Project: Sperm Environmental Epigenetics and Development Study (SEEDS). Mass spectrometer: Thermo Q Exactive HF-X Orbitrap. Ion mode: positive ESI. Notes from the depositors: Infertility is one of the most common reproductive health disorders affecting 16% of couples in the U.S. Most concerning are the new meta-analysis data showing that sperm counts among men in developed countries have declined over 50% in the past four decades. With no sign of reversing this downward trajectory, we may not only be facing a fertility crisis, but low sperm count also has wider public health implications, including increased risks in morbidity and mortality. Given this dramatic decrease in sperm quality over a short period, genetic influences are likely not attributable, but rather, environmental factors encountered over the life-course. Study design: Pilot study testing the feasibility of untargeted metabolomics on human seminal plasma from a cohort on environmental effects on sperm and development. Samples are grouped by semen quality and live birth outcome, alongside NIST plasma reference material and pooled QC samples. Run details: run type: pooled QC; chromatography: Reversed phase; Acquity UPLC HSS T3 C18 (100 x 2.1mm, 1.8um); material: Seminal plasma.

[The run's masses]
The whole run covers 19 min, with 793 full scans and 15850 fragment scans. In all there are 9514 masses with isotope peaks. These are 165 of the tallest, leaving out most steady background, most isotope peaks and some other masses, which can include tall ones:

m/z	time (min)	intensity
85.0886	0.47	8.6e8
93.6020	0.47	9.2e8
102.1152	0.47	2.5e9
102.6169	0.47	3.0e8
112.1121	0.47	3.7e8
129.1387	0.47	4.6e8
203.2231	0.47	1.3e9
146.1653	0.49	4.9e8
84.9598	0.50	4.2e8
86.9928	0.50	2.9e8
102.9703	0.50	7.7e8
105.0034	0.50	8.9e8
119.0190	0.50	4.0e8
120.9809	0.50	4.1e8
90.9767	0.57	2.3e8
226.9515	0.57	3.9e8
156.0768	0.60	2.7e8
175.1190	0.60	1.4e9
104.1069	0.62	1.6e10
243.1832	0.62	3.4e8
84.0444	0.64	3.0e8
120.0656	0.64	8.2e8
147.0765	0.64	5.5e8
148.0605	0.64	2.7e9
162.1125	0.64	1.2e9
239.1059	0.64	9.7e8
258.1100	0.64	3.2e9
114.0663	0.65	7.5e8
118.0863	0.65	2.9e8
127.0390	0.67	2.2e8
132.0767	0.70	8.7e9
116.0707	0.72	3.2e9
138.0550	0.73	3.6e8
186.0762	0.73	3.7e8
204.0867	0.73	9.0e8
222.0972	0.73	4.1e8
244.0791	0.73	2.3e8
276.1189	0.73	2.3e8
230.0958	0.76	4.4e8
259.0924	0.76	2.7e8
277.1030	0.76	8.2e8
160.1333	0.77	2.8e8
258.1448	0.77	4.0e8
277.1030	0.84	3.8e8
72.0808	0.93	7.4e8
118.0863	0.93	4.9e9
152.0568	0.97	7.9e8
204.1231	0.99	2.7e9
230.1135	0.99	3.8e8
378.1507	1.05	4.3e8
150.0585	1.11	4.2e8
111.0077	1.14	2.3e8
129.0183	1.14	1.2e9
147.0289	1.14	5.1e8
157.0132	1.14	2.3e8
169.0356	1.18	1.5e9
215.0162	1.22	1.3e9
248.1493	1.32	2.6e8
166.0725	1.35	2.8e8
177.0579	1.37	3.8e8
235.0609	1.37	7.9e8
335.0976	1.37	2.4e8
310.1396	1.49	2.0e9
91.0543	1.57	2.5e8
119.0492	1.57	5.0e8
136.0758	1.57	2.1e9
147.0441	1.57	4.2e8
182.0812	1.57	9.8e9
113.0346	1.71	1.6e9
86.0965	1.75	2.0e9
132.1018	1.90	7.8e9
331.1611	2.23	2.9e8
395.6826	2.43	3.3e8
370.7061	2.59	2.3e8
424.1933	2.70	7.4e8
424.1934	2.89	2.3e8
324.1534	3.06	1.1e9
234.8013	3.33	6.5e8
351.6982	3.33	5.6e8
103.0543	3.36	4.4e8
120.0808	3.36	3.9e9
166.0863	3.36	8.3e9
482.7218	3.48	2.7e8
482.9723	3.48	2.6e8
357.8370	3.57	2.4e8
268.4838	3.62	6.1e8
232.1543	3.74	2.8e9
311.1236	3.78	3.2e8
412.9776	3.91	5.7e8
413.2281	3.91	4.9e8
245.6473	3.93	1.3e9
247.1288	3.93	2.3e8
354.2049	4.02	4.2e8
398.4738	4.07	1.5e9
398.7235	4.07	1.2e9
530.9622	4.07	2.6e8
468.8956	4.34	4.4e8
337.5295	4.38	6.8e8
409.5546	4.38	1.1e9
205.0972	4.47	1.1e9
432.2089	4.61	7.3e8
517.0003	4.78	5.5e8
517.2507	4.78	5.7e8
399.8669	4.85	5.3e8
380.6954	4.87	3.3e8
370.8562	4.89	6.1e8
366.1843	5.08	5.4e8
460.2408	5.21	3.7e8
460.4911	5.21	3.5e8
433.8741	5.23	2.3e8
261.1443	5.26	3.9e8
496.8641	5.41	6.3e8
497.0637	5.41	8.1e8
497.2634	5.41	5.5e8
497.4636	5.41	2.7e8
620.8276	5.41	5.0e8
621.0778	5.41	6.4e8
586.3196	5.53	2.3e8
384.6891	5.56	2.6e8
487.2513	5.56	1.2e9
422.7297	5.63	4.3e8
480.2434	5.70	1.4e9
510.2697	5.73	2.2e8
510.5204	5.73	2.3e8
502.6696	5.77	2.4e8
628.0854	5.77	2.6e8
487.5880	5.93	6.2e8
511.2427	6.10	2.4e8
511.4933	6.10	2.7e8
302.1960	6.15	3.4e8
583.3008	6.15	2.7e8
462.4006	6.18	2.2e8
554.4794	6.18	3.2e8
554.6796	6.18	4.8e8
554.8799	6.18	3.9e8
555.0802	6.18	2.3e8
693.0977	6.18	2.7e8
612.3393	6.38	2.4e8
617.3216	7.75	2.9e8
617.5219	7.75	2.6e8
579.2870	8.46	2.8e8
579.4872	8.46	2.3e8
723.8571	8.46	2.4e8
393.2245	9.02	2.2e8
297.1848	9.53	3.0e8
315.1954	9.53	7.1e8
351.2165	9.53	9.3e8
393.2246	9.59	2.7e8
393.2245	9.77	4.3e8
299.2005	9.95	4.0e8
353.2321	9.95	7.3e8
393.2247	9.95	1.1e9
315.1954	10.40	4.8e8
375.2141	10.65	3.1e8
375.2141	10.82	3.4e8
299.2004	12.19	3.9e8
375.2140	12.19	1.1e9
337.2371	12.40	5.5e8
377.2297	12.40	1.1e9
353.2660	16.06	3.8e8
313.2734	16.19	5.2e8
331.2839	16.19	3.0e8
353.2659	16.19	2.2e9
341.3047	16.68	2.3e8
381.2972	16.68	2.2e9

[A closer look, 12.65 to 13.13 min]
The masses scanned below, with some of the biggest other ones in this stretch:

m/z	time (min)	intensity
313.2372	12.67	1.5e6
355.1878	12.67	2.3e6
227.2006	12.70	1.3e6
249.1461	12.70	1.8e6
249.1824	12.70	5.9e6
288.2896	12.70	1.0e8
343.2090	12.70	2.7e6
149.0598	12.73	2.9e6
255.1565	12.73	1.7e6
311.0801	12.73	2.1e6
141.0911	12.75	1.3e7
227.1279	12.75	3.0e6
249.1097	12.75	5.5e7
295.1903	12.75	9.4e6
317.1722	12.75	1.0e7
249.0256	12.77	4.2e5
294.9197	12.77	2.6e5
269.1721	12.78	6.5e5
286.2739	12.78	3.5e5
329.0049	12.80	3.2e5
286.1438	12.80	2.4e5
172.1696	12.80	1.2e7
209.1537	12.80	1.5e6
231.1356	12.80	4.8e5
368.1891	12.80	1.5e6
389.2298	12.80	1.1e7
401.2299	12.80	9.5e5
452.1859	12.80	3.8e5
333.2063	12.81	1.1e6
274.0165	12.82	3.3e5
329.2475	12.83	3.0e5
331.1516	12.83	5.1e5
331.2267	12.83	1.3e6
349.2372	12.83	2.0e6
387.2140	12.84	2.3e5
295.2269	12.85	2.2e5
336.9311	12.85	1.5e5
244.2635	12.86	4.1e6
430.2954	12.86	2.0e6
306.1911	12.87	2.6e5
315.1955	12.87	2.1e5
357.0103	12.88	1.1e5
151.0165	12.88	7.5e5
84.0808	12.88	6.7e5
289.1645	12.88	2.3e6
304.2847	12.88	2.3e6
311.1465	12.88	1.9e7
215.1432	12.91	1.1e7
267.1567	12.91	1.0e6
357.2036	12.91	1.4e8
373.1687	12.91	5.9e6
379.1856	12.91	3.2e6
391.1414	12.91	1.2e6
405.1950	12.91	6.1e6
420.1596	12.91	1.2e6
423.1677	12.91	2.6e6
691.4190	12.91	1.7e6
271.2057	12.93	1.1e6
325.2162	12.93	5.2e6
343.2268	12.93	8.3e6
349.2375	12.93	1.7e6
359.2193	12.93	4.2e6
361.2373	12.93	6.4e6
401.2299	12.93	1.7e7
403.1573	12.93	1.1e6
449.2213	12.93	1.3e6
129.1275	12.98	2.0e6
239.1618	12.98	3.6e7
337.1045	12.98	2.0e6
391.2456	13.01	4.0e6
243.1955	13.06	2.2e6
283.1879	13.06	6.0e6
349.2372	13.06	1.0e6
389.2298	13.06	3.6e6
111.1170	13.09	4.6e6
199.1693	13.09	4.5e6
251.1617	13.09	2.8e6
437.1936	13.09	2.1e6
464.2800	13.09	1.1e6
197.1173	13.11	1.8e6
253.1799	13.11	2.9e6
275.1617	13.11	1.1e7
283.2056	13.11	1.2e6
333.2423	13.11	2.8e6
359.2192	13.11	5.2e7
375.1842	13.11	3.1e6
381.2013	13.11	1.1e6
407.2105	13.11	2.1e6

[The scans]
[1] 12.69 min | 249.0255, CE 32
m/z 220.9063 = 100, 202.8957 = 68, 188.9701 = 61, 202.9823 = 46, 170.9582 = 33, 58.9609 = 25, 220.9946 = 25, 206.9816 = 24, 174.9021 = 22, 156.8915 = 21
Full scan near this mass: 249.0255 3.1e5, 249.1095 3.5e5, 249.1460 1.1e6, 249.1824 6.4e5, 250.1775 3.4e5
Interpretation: Reads as inorganic or metal-containing ion. The spectrum may be mixed.

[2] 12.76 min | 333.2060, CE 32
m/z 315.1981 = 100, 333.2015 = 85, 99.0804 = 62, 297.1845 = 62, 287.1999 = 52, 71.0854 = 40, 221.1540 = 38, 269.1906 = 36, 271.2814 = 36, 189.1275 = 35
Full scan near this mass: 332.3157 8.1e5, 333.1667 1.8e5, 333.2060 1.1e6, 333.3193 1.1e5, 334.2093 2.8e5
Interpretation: Precursor loses 2 H2O to 297.1845, CH2O2 to 287.1999, CH2O2 + H2O to 269.1906. By mass alone: 99.0804 C6H11O+, 71.0854 C5H11+. No formula scored well. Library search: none.

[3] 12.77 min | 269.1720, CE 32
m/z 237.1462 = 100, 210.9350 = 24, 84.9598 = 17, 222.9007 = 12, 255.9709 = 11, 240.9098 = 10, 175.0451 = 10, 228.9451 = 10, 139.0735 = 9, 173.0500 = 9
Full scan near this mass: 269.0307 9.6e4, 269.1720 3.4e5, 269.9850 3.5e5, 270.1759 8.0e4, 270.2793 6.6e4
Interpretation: Precursor loses CH4O to 237.1462. No formula scored well. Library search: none.

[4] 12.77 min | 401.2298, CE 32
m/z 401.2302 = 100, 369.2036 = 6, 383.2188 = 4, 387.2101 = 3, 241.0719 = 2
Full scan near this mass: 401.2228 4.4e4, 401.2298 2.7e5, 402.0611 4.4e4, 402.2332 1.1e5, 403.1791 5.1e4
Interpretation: C22H34NaO5+; most likely C22H34O5 as [M+Na]+. No structure assigned.
Peak formulas, by exact mass: 369.2036 C21H30NaO4+ (CH4O lost); 383.2188 C22H32NaO4+ (H2O lost); 401.2302 C22H34NaO5+ (precursor)
Structure candidates for C22H34O5 [M+Na]+, most likely first: COC(=O)CCCC=CCC1C(=O)CC(O)C1C=CCC(O)C1(C)CCC1 (6%); C=CC(O)(CC=CC1C(O)CC(=O)C1CC=CCCCC(=O)O)CCCC (5%); CCCCC(C)(O)CC=CC1C(O)CC(=O)C1CC=C=CCCC(=O)OC (4%); something else (85%)

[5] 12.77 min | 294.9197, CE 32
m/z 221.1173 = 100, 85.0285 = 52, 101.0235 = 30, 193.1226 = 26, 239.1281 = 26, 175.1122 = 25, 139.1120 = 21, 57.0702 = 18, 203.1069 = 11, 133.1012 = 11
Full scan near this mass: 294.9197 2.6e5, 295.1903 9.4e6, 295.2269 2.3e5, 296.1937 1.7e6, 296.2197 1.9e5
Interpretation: Reads as inorganic or metal-containing ion. This scan alone may not settle the call. The spectrum may be mixed.

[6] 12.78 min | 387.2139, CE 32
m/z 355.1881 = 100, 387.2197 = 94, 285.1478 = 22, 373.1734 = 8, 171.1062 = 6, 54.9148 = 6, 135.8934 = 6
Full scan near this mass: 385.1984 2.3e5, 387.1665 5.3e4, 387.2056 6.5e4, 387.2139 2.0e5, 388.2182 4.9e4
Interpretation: Precursor loses CH4O to 355.1881. Formula candidates: C21H32NaO5+, score 0.26. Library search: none.

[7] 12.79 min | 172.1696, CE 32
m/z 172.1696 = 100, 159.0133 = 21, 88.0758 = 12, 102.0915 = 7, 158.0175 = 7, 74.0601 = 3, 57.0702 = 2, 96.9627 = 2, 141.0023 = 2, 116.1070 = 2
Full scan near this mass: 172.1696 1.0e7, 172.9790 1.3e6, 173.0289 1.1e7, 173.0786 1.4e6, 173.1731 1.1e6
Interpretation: Composition C10H22NO+; not identified further.

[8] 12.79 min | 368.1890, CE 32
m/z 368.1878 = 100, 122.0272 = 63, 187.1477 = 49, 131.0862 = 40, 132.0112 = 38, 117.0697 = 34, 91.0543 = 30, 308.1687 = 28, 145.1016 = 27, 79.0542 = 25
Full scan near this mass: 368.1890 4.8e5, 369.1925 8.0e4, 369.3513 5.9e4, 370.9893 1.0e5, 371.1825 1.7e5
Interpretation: C19H30NO4S+; most likely C19H29NO4S as [M+H]+. No structure assigned.
Peak formulas, by exact mass: 79.0542 C6H7+; 91.0543 C7H7+; 117.0697 C9H9+; 122.0272 C3H8NO2S+; 131.0862 C10H11+; 132.0112 C4H6NO2S+; 145.1016 C11H13+; 187.1477 C14H19+; 308.1687 C17H26NO2S+ (C2H4O2 lost); 368.1878 C19H30NO4S+ (precursor)

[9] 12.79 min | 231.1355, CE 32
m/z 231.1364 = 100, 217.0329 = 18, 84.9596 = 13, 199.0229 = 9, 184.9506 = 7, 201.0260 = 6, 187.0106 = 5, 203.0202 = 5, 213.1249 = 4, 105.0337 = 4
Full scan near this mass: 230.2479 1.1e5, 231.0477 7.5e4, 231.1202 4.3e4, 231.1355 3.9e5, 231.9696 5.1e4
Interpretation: Ion formula probably C13H20NaO2+. This ion alone may not settle the call.

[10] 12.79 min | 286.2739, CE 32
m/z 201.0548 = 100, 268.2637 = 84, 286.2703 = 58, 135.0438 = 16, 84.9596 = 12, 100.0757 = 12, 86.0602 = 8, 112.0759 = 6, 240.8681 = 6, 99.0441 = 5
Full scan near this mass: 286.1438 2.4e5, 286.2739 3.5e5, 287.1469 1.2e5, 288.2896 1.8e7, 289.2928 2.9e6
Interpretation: Precursor loses H2O to 268.2637. By mass alone: 100.0757 C5H10NO+, 86.0602 C4H8NO+. No formula scored well. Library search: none.

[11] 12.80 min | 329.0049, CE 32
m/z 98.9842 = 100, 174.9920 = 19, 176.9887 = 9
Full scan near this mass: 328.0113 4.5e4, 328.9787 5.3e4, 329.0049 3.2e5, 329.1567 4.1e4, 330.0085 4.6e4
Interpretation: Ion formula probably C9H19Cl3O4P+. What was isolated is the M+2 isotope of that ion.

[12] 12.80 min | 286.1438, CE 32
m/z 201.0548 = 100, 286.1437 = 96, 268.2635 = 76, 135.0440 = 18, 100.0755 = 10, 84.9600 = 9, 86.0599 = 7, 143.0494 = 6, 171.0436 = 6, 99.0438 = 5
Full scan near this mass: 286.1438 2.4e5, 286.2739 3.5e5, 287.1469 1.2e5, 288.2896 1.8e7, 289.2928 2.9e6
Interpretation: By mass alone: 100.0755 C5H10NO+, 99.0438 C5H7O2+, 86.0599 C4H8NO+. No formula scored well. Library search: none. The spectrum may be mixed.

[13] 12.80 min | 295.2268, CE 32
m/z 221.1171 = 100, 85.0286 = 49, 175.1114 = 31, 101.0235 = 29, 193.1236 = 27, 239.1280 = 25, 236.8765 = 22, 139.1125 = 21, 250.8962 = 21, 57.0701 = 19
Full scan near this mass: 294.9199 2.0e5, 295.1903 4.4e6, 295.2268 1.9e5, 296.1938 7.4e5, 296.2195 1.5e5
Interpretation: Ion formula probably C18H31O3+. This scan alone may not settle the call. Some main peaks are unassigned, so the spectrum may be mixed. The spectrum may be mixed.

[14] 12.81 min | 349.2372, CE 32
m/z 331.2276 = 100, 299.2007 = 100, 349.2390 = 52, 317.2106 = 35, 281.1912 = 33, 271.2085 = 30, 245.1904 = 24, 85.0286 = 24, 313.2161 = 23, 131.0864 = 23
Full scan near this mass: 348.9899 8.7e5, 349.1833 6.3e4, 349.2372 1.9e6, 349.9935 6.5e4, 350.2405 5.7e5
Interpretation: Tentatively Prostaglandin E2 methyl ester, CCCCCC(O)C=CC1C(O)CC(=O)C1CC=CCCCC(=O)OC or a related isomer (C21H34O5, [M+H-H2O]+).
Peak formulas, by exact mass: 85.0286 C4H5O2+; 131.0864 C10H11+; 245.1904 C17H25O+; 281.1912 C20H25O+; 299.2007 C20H27O2+; 313.2161 C21H29O2+ (2 H2O lost); 317.2106 C20H29O3+ (CH4O lost); 331.2276 C21H31O3+ (H2O lost); 349.2390 C21H33O4+ (precursor)
Structure candidates for C21H34O5 [M+H-H2O]+, most likely first: Prostaglandin E2 methyl ester, CCCCCC(O)C=CC1C(O)CC(=O)C1CC=CCCCC(=O)OC (35%); CCCCCC(O)C=CC1C(O)CC2OC(=CCCCC(=O)OC)CC21 (4%); something else (61%)

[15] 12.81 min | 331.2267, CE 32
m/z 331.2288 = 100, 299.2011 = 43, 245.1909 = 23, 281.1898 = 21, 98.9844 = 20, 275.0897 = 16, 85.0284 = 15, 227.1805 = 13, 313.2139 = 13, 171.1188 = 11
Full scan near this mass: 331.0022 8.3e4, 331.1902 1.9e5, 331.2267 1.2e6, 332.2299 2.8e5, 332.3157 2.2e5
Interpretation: Appears at about the same time as scan 14, and together they fit one molecule, C21H34O5, as [M+H-H2O]+ there and [M+H-2H2O]+ here. So this ion is probably C21H31O3+.
Peak formulas, by exact mass: 85.0284 C4H5O2+; 227.1805 C17H23+; 245.1909 C17H25O+ (C4H6O2 lost); 281.1898 C20H25O+; 299.2011 C20H27O2+ (CH4O lost); 331.2288 C21H31O3+ (precursor)
Structure candidates, most likely first: CCCCCC=CC=C1C=CC(=O)C1CC=CCCCC(=O)OC as [M+H]+ (15%); CCCCCC(O)C=CC1C(=O)C=CC1CC=CCCCC(=O)OC as [M+H-H2O]+ (3%); something else (82%)

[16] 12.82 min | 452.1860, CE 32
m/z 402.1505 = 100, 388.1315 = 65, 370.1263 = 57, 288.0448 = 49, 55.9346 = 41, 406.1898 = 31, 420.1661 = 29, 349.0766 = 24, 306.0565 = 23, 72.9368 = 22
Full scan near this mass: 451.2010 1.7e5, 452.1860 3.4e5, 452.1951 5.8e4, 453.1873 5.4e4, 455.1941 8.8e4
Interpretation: Probably not a sample metabolite as such: iron adduct ion, FeC17H37N4O4Cl+. This scan alone may not settle the call.

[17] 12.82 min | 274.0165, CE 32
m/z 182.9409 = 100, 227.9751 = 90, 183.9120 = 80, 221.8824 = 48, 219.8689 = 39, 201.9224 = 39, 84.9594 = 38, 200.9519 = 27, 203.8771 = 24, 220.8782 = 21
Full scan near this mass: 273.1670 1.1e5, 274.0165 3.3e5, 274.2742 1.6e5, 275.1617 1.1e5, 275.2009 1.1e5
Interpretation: Reads as inorganic or metal-containing ion.

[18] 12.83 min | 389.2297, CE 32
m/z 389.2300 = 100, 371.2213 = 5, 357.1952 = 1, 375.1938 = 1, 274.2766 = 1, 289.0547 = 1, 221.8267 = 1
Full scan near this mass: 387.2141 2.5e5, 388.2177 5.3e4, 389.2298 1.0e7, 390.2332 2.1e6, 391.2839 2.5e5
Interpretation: Composition C21H34NaO5+; not identified further. This scan alone may not settle the call.

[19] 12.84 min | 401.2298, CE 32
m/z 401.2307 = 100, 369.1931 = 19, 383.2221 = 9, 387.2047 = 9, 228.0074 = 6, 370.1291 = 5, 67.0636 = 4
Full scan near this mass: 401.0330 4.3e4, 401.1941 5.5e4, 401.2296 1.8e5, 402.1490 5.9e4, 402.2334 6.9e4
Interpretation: Ion formula probably C22H34NaO5+. This scan alone may not settle the call.

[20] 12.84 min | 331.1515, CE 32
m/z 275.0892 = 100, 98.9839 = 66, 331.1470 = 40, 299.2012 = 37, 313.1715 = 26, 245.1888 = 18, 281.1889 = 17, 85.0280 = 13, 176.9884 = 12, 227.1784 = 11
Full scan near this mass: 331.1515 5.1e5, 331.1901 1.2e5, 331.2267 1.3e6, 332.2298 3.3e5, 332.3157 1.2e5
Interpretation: Precursor loses C4H8 to 275.0892. By mass alone: 85.0280 C4H5O2+. No formula scored well. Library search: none. The spectrum may be mixed.

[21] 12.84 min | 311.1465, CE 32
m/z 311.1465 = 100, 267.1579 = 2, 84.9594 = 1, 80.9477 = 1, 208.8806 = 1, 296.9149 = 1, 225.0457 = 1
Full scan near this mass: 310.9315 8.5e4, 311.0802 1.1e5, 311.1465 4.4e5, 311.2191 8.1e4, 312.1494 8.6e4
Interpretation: Composition C14H24NaO6+; not identified further. This ion alone may not settle the call. The spectrum may be mixed.

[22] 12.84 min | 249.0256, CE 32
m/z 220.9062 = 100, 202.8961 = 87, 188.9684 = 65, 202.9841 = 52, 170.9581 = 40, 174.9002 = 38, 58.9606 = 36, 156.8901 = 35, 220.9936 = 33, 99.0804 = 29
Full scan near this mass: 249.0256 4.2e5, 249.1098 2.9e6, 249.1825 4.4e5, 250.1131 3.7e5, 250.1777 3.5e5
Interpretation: Reads as inorganic or metal-containing ion. The spectrum may be mixed.

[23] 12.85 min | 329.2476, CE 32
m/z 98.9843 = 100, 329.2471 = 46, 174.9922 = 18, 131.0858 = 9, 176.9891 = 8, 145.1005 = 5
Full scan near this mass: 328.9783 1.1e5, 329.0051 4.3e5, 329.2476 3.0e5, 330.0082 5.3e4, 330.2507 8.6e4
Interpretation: Composition C22H33O2+; not identified further. This scan alone may not settle the call. Some main peaks are unassigned, so the spectrum may be mixed. The spectrum may be mixed.

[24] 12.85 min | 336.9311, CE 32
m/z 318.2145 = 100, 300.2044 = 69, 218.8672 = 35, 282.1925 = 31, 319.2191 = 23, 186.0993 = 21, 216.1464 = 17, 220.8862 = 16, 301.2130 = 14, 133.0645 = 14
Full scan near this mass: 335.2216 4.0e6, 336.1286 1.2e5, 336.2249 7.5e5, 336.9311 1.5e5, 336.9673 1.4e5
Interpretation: Reads as inorganic or metal-containing ion. This scan alone may not settle the call. The spectrum may be mixed.

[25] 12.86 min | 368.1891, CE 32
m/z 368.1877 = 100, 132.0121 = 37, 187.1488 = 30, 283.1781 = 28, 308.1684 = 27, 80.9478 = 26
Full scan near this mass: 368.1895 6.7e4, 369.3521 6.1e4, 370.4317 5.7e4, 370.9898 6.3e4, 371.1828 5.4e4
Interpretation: Ion formula probably C19H30NO4S+.
Peak formulas, by exact mass: 132.0121 C4H6NO2S+; 187.1488 C14H19+; 283.1781 C15H25NO4+•; 308.1684 C17H26NO2S+ (C2H4O2 lost); 368.1877 C19H30NO4S+ (precursor)
Structure candidates for C19H29NO4S [M+H]+, most likely first: CCCCCC1C(C(=O)OC)C(C)CN1S(=O)(=O)c1ccc(C)cc1 (28%); something else (72%)

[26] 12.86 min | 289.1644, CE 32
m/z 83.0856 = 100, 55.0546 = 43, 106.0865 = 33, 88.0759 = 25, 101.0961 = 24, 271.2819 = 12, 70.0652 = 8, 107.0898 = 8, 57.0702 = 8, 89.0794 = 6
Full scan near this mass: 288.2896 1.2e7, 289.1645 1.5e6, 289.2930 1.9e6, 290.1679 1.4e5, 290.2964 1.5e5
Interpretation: Ion formula probably C14H25O6+. The spectrum may be mixed.
Peak formulas, by exact mass: 55.0546 C4H7+; 57.0702 C4H9+; 83.0856 C6H11+; 101.0961 C6H13O+
Structure candidates, most likely first: 1,3,10,12-tetraoxacyclooctadecane-2,11-dione, O=C1OCCCCCCOC(=O)OCCCCCCO1 as [M+H]+ (33%); 4-methyl-4-propan-2-yl-1,3-dioxolan-2-one, CC(C)C1(C)COC(=O)O1 as [2M+H]+ (4%); something else (63%)

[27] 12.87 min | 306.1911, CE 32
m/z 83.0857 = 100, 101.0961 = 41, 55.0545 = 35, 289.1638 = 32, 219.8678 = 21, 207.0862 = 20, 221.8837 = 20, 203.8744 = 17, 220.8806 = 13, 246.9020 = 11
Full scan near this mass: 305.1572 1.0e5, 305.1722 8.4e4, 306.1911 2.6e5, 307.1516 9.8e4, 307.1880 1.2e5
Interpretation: C14H28NO6+; most likely C14H24O6 as [M+NH4]+. No structure assigned.
Peak formulas, by exact mass: 55.0545 C4H7+; 83.0857 C6H11+; 101.0961 C6H13O+; 207.0862 C8H15O6+ (C6H13N lost); 289.1638 C14H25O6+ (NH3 lost)
Structure candidates for C14H24O6 [M+NH4]+, most likely first: 1,3,10,12-tetraoxacyclooctadecane-2,11-dione, O=C1OCCCCCCOC(=O)OCCCCCCO1 (49%); 6,14-dimethyl-1,3,9,11-tetraoxacyclohexadecane-2,10-dione, CC1CCOC(=O)OCCC(C)CCOC(=O)OCC1 (7%); something else (44%)

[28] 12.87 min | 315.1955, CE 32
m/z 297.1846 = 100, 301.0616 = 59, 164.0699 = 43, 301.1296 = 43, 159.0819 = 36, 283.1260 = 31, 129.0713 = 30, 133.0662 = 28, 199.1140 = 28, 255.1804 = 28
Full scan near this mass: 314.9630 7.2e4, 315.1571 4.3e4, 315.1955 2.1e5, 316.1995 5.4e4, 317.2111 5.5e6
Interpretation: Precursor loses H2O to 297.1846. No formula scored well. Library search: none.

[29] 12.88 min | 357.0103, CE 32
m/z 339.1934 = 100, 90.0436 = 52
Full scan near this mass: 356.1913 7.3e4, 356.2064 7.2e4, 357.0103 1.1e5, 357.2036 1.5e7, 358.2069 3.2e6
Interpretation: Reads as inorganic or metal-containing ion. This scan alone may not settle the call. The spectrum may be mixed.

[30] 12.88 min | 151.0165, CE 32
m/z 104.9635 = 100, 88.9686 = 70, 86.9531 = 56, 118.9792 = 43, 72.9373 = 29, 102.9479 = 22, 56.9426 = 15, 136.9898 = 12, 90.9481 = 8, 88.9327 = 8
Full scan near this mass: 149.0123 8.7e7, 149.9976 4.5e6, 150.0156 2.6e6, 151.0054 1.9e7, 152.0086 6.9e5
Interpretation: Reads as inorganic or metal-containing ion. The spectrum may be mixed.

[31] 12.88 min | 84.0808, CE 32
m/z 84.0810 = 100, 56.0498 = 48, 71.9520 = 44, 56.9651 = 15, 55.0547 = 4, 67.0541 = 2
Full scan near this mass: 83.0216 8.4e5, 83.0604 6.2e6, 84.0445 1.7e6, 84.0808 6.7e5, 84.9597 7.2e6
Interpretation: Composition C5H10N+; not identified further. This scan alone may not settle the call. The spectrum may be mixed.

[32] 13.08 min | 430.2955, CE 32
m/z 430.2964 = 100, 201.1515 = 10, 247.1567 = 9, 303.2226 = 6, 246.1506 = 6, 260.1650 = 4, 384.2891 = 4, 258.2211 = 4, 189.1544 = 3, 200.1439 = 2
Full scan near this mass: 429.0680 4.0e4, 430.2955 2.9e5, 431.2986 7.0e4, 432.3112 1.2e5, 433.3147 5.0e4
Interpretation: Composition C26H40NO4+; not identified further.
Peak formulas, by exact mass: 200.1439 C14H18N+; 201.1515 C14H19N+•; 247.1567 C15H21NO2+•; 258.2211 C18H28N+; 260.1650 C16H22NO2+; 384.2891 C25H38NO2+ (CH2O2 lost); 430.2964 C26H40NO4+ (precursor)

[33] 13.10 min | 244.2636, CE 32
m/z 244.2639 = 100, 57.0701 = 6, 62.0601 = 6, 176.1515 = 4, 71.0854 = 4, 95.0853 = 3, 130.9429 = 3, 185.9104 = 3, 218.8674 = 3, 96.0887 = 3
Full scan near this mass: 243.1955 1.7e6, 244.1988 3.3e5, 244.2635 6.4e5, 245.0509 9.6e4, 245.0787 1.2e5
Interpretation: C15H34NO+; most likely C15H33NO as [M+H]+. No structure assigned.

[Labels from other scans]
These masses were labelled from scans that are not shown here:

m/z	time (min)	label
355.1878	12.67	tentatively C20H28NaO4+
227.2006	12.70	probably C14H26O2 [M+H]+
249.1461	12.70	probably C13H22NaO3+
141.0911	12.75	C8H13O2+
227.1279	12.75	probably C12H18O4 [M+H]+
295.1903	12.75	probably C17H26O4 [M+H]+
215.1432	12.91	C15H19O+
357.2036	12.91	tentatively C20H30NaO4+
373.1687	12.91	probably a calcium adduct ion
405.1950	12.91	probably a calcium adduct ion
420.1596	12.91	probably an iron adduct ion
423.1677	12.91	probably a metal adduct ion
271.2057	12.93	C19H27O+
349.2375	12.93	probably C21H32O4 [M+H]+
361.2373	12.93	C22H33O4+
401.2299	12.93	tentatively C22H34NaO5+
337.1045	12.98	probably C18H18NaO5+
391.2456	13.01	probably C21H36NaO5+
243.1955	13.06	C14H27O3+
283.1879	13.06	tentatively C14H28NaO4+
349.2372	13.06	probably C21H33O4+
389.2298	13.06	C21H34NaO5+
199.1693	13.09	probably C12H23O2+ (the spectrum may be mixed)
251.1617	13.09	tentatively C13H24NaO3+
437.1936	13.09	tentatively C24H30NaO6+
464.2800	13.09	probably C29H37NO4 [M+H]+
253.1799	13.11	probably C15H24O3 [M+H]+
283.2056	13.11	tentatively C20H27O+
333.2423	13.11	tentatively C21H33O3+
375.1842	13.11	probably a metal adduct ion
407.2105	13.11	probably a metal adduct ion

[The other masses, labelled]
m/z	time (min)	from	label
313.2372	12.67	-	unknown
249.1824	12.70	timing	probably [M+Na]+ of the molecule that gives 227.2006 (C14H26O2)
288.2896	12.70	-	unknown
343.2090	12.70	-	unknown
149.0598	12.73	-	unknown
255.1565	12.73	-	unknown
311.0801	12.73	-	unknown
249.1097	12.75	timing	probably [M+Na]+ of the molecule that gives 227.1279 (C12H18O4)
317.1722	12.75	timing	probably [M+Na]+ of the molecule that gives 295.1903 (C17H26O4)
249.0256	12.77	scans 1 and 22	probably an inorganic or metal-containing ion
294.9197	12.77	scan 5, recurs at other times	probably an inorganic or metal-containing ion (perhaps background, or a peak's tail)
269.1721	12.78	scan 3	unknown
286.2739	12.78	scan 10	unknown
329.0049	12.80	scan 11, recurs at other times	perhaps an isotope peak of C9H19Cl3O4P+ (perhaps background, or a peak's tail)
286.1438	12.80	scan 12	unknown
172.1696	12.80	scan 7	probably C10H22NO+
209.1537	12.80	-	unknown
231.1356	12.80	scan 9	tentatively C13H20NaO2+
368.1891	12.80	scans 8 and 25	probably C19H29NO4S [M+H]+
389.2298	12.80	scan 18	probably C21H34NaO5+
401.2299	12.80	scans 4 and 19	probably C22H34O5 [M+Na]+
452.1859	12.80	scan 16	probably an iron adduct ion
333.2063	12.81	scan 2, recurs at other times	unknown (perhaps background, or a peak's tail)
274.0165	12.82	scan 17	probably an inorganic or metal-containing ion
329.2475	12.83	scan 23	probably C22H33O2+ (the spectrum may be mixed)
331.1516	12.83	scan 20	unknown
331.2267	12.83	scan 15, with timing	probably [M+H-2H2O]+ of the molecule that gives 349.2372 (tentatively Prostaglandin E2 methyl ester or an isomer)
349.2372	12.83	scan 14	tentatively Prostaglandin E2 methyl ester or an isomer, C21H34O5 [M+H-H2O]+
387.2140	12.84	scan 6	unknown
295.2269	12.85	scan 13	tentatively C18H31O3+ (the spectrum may be mixed)
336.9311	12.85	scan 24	probably an inorganic or metal-containing ion
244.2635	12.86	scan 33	probably C15H33NO [M+H]+
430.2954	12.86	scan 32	C26H40NO4+
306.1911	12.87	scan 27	probably C14H24O6 [M+NH4]+
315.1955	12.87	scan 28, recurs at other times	unknown (perhaps background, or a peak's tail)
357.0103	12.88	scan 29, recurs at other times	probably an inorganic or metal-containing ion (perhaps background, or a peak's tail)
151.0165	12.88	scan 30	probably an inorganic or metal-containing ion
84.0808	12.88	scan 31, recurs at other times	probably C5H10N+ (the spectrum may be mixed) (perhaps background, or a peak's tail)
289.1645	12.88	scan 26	tentatively C14H25O6+ (the spectrum may be mixed)
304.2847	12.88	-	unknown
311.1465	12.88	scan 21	probably C14H24NaO6+ (the spectrum may be mixed)
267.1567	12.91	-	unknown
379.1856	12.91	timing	probably [M+2Na-H]+ of the molecule that gives 357.2036 (tentatively C20H30O4)
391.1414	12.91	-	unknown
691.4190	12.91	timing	probably [2M+Na]+ of the molecule that gives 357.2036 (tentatively C20H30O4)
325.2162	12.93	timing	probably [M+H-2H2O]+ of the molecule that gives 361.2373 (C22H32O4)
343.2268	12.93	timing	probably [M+H-H2O]+ of the molecule that gives 361.2373 (C22H32O4)
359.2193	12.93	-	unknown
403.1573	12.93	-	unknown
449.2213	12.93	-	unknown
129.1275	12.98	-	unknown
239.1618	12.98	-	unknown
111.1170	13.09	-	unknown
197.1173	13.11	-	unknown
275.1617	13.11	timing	probably [M+Na]+ of the molecule that gives 253.1799 (C15H24O3)
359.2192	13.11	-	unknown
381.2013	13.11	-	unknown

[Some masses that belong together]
- At 12.70 min, 2 masses probably come from one molecule, C14H26O2: 227.2006 [M+H]+ and 249.1824 [M+Na]+.
- At 12.75 min, 2 masses probably come from one molecule, C17H26O4: 295.1903 [M+H]+ and 317.1722 [M+Na]+.
- At 12.75 min, 2 masses probably come from one molecule, C12H18O4: 227.1279 [M+H]+ and 249.1097 [M+Na]+.
- At 12.83 min, 2 masses probably come from one molecule, tentatively Prostaglandin E2 methyl ester or an isomer (C21H34O5): 349.2372 [M+H-H2O]+ and 331.2267 [M+H-2H2O]+.
- At 12.91 min, 3 masses probably come from one molecule, C20H30O4: 357.2036 [M+Na]+, 379.1856 [M+2Na-H]+ and 691.4190 [2M+Na]+.
- At 12.93 min, 3 masses probably come from one molecule, C22H32O4: 361.2373 [M+H]+, 343.2268 [M+H-H2O]+ and 325.2162 [M+H-2H2O]+.
- At 13.11 min, 2 masses probably come from one molecule, C15H24O3: 253.1799 [M+H]+ and 275.1617 [M+Na]+.